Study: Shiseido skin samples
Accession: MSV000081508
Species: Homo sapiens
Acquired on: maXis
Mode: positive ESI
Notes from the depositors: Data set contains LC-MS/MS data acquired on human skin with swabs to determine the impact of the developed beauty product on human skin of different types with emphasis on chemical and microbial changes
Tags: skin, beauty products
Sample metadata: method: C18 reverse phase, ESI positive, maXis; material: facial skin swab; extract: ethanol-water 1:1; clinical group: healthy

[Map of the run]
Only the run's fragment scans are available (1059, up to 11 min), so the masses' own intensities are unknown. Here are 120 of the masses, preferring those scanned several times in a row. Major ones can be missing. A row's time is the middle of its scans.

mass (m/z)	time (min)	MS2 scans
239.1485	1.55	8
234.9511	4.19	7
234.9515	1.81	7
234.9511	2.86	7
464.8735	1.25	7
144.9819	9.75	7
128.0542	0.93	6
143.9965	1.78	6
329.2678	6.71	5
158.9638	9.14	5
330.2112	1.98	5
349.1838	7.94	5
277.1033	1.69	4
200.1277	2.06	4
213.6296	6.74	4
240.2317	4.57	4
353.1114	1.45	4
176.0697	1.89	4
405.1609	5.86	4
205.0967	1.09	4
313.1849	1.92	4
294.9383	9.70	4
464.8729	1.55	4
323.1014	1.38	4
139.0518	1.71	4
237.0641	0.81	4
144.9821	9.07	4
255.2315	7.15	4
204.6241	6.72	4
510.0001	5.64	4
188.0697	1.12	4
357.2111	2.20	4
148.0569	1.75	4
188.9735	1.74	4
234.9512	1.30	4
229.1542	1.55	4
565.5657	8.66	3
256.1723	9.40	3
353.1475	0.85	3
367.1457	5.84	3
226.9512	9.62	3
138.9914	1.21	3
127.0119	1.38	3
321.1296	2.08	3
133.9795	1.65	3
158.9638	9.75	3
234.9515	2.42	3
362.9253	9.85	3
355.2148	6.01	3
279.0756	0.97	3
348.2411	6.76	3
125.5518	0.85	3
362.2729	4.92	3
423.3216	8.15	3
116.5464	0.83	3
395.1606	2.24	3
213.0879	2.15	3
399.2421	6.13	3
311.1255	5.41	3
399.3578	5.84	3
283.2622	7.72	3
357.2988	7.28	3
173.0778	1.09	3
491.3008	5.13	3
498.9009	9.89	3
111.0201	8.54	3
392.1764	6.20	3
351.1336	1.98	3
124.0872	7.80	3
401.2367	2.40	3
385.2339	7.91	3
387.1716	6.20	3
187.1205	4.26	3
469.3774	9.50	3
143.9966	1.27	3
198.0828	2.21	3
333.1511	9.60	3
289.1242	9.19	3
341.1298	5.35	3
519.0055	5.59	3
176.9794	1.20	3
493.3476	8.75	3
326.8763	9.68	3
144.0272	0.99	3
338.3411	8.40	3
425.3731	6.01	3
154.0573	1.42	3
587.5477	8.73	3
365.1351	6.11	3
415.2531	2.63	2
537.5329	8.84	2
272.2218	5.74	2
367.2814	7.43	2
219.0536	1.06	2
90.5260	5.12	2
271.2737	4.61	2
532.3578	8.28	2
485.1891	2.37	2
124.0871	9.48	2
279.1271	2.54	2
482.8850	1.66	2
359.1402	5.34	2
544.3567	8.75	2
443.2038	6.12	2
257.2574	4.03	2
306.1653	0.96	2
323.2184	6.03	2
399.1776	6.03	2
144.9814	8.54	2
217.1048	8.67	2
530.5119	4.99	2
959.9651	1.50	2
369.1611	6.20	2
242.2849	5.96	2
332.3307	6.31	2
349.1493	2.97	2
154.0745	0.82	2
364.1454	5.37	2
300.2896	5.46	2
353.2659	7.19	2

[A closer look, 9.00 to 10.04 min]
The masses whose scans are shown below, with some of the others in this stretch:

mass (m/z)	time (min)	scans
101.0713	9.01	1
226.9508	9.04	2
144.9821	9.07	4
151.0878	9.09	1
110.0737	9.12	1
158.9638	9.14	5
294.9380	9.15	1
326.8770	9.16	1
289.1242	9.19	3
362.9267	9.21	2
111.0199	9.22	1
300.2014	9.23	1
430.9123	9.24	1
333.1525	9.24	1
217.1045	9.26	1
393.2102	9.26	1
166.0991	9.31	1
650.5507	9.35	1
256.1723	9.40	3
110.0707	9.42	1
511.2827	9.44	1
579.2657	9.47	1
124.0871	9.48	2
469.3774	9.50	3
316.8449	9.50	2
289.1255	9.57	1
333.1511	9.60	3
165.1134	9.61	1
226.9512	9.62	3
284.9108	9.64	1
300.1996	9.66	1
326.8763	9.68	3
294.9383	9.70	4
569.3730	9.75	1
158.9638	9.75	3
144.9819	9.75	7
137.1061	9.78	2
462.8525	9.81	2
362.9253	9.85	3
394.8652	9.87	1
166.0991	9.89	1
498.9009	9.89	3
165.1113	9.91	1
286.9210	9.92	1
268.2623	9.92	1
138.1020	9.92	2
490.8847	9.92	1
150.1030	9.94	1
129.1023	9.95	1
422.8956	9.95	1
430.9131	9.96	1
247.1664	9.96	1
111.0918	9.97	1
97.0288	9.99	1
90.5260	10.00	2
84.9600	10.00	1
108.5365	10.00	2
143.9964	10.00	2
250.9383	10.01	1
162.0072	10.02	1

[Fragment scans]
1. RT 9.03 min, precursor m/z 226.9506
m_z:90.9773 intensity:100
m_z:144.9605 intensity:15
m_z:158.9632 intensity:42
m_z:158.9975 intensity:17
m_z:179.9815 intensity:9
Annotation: Reads as salt cluster ion. A better scan would help confirm this. Estimated probability 0.95.

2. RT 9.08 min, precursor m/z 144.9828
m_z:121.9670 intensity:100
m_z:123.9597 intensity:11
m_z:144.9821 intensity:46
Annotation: Ion formula C5H2N2NaS+; adduct and structure open. A better scan would help confirm this. Some main peaks are unassigned, so the spectrum may be mixed.

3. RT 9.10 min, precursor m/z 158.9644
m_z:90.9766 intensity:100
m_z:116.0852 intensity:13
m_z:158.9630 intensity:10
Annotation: Reads as salt cluster ion. A better scan would help confirm this. Estimated probability 0.95.

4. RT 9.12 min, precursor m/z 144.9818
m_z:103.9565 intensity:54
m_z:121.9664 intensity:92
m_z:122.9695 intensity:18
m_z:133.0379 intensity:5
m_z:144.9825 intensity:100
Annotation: Best ion formula, uncertain: C5H2N2NaS+. A better scan would help confirm this. Some main peaks are unassigned, so the spectrum may be mixed.

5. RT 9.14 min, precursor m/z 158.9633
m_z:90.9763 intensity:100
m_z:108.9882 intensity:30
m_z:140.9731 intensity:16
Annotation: Reads as salt cluster ion. A better scan would help confirm this. Estimated probability 0.95.

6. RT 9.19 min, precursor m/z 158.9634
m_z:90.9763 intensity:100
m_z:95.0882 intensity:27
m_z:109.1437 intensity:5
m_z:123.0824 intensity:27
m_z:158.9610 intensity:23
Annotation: Reads as salt cluster ion. A better scan would help confirm this. Estimated probability 0.95.

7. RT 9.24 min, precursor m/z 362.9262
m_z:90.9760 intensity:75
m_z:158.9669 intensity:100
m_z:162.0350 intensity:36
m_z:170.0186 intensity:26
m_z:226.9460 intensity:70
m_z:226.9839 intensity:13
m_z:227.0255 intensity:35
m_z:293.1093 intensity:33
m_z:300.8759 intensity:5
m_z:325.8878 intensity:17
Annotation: Reads as salt cluster ion. Estimated probability 0.80.

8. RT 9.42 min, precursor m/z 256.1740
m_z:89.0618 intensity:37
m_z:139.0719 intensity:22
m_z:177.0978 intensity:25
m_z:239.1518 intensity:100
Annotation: Best ion formula, uncertain: C10H26NO6+. A better scan would help confirm this. Estimated probability 0.77.
Peaks:
  239.1518 = C10H23O6+

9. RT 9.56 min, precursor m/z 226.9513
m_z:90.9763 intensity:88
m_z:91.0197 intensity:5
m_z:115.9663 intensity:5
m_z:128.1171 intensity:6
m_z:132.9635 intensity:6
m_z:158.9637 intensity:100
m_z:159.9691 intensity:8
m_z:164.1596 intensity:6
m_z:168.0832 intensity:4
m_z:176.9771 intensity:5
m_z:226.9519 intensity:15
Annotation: Reads as salt cluster ion. A better scan would help confirm this. Estimated probability 0.95.

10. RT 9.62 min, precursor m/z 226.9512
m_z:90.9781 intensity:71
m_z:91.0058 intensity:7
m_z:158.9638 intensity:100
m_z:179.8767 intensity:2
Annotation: Reads as salt cluster ion. Estimated probability 0.97.

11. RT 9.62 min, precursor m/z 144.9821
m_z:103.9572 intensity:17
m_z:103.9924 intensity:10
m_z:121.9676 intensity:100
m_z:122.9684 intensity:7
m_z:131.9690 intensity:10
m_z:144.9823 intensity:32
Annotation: Reads as inorganic or metal-containing ion. Estimated probability 0.80.

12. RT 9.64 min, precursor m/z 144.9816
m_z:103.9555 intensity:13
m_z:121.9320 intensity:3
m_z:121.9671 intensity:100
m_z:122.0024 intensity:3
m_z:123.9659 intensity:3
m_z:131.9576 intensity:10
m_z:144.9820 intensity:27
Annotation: Reads as inorganic or metal-containing ion. Estimated probability 0.80.

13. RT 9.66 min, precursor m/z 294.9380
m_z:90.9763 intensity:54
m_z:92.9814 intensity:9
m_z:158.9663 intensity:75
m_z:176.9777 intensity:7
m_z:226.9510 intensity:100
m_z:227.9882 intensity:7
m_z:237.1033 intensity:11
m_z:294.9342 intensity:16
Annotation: Reads as salt cluster ion. Estimated probability 0.97.

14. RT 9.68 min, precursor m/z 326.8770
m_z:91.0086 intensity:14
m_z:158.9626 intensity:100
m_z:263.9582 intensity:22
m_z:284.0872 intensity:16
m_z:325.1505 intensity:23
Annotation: Reads as inorganic or metal-containing ion. A better scan would help confirm this. Estimated probability 0.75.

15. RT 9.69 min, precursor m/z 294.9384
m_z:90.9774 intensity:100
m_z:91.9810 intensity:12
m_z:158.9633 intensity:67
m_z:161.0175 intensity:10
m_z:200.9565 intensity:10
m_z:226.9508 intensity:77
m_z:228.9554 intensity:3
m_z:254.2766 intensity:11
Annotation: Reads as salt cluster ion. Estimated probability 0.80.

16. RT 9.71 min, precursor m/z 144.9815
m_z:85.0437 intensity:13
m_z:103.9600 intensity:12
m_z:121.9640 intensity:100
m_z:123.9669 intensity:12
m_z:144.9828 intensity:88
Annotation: Best ion formula, uncertain: C2H7ClO3P+. Some main peaks are unassigned, so the spectrum may be mixed.

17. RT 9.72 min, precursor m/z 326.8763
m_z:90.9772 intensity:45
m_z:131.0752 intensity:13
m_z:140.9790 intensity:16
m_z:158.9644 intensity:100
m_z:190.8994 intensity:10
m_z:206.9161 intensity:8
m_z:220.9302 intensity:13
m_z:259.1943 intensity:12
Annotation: Reads as inorganic or metal-containing ion. A better scan would help confirm this. Estimated probability 0.74.

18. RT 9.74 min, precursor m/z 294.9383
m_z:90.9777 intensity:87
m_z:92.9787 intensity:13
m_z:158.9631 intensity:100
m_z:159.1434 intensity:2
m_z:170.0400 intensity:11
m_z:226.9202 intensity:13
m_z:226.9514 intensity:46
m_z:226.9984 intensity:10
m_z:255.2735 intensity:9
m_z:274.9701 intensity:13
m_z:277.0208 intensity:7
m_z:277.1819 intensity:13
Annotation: Reads as salt cluster ion. Estimated probability 0.97.

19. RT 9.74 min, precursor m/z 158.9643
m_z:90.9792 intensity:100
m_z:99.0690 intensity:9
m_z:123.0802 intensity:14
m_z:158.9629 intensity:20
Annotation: Reads as salt cluster ion. A better scan would help confirm this. Estimated probability 0.95.

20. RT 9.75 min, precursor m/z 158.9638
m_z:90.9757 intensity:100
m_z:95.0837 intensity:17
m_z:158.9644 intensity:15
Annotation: Reads as salt cluster ion. A better scan would help confirm this. Estimated probability 0.95.

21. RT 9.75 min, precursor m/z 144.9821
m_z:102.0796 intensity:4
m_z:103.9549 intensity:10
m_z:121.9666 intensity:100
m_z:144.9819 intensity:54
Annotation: Best ion formula, uncertain: C5H2N2NaS+. A better scan would help confirm this. Some main peaks are unassigned, so the spectrum may be mixed.

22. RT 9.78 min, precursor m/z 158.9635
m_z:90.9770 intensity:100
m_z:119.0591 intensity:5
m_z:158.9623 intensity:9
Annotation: Reads as salt cluster ion. A better scan would help confirm this. Estimated probability 0.95.

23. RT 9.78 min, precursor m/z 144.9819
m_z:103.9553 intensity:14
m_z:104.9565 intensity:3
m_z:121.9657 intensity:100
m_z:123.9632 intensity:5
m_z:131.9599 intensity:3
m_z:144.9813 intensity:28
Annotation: Reads as inorganic or metal-containing ion. Estimated probability 0.80.

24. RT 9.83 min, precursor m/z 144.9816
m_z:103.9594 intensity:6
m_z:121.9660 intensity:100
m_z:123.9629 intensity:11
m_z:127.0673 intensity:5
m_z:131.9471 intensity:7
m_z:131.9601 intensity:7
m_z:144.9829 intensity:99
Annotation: Reads as inorganic or metal-containing ion. Estimated probability 0.80.

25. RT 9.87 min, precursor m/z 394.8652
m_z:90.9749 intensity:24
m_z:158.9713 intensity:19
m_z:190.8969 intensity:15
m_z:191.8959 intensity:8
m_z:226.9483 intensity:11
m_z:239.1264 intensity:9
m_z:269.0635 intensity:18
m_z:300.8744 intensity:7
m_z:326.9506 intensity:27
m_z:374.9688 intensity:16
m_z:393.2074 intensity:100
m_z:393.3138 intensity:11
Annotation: Reads as inorganic or metal-containing ion. Estimated probability 0.80.

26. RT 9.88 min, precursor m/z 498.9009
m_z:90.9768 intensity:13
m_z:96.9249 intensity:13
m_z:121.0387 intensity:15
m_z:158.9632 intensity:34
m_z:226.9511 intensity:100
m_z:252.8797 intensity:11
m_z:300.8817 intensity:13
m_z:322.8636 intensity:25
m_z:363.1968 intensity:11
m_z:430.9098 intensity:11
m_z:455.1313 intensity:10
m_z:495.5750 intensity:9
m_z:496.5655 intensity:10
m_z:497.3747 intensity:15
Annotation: Reads as salt cluster ion. A better scan would help confirm this. Estimated probability 0.62.

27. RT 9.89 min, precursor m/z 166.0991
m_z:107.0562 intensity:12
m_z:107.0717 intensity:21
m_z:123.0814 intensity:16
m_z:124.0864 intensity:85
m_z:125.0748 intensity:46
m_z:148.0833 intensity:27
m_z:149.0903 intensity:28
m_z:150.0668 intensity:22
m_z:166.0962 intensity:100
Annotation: Best ion formula, uncertain: C8H12N3O+.

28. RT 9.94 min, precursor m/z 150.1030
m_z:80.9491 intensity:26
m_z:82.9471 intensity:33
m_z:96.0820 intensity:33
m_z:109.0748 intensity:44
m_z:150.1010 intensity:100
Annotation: Best ion formula, uncertain: C8H12N3+. Estimated probability 0.58.
Peaks:
  96.0820 = C6H10N+
  109.0748 = C6H9N2+
  150.1010 = C8H12N3+ (precursor)

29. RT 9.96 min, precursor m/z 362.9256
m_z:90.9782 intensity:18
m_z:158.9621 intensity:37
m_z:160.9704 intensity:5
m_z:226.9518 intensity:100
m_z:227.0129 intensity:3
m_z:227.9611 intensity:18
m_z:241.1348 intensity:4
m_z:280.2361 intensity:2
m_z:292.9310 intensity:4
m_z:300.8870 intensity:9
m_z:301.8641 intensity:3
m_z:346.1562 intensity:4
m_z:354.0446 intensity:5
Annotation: Reads as salt cluster ion. Estimated probability 0.80.

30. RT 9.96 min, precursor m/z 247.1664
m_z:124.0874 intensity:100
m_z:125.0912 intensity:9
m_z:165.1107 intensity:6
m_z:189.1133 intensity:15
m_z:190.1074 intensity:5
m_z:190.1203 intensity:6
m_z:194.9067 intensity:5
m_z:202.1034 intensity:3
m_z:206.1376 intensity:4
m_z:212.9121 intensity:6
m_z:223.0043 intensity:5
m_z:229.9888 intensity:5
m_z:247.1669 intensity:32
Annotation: Best ion formula, uncertain: C12H19N6+. A better scan would help confirm this. Estimated probability 0.87.
Peaks:
  124.0874 = C6H10N3+
  189.1133 = C10H13N4+
  190.1074 = C9H12N5+
  247.1669 = C12H19N6+ (precursor)

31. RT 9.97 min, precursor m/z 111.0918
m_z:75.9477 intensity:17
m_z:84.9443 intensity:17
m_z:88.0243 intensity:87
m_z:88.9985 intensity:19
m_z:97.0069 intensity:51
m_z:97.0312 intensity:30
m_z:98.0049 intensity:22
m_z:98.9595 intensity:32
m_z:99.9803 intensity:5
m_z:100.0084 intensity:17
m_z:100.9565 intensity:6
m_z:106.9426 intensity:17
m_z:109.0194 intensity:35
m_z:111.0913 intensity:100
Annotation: Best ion formula, uncertain: C6H11N2+. A better scan would help confirm this. Some main peaks are unassigned, so the spectrum may be mixed.

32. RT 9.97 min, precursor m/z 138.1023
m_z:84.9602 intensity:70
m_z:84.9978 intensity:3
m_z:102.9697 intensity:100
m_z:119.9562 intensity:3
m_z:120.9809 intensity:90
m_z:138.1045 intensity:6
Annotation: C7H12N3+; most likely C7H11N3 as [M+H]+. No structure assigned. Some main peaks are unassigned, so the spectrum may be mixed.

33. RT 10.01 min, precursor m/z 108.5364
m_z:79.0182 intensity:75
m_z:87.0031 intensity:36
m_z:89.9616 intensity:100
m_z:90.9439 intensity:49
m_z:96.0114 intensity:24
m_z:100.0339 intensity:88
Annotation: Reads as inorganic or metal-containing ion. A better scan would help confirm this. Estimated probability 0.77.

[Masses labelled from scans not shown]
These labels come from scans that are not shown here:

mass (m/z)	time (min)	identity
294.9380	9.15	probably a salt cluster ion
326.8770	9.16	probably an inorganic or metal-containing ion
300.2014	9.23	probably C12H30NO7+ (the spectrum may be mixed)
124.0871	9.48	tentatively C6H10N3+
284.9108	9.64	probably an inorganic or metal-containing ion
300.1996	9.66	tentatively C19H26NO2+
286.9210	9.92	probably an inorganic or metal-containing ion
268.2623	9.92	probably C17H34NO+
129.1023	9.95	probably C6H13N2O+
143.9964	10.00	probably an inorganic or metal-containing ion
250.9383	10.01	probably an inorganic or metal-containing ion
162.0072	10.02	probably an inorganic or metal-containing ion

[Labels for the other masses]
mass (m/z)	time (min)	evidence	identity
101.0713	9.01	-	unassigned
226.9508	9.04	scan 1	probably a salt cluster ion
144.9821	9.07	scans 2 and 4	probably C5H2N2NaS+ (the spectrum may be mixed)
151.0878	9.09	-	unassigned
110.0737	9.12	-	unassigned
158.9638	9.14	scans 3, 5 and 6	probably a salt cluster ion
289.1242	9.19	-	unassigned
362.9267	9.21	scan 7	probably a salt cluster ion
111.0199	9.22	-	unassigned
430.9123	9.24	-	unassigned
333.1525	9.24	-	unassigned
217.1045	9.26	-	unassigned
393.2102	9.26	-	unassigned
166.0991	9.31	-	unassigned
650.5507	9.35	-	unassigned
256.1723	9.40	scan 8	tentatively C10H26NO6+
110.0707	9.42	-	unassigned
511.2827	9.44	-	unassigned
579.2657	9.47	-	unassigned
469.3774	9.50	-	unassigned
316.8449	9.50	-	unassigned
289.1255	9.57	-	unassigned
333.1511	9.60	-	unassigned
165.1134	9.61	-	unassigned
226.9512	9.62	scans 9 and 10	probably a salt cluster ion
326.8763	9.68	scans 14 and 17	probably an inorganic or metal-containing ion
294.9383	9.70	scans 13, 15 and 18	probably a salt cluster ion
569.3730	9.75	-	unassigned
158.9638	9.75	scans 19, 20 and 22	probably a salt cluster ion
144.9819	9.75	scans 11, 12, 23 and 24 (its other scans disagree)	probably an inorganic or metal-containing ion
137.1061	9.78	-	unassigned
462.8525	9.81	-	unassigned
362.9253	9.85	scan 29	probably a salt cluster ion
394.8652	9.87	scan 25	probably an inorganic or metal-containing ion
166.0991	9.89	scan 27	tentatively C8H12N3O+
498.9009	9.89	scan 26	probably a salt cluster ion
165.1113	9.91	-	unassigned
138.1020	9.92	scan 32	probably C7H11N3 [M+H]+ (the spectrum may be mixed)
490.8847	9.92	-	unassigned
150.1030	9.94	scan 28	tentatively C8H12N3+
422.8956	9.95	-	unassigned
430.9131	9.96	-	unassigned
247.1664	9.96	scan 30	tentatively C12H19N6+
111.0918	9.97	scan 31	tentatively C6H11N2+ (the spectrum may be mixed)
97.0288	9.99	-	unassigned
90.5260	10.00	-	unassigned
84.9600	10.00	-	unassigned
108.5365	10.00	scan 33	probably an inorganic or metal-containing ion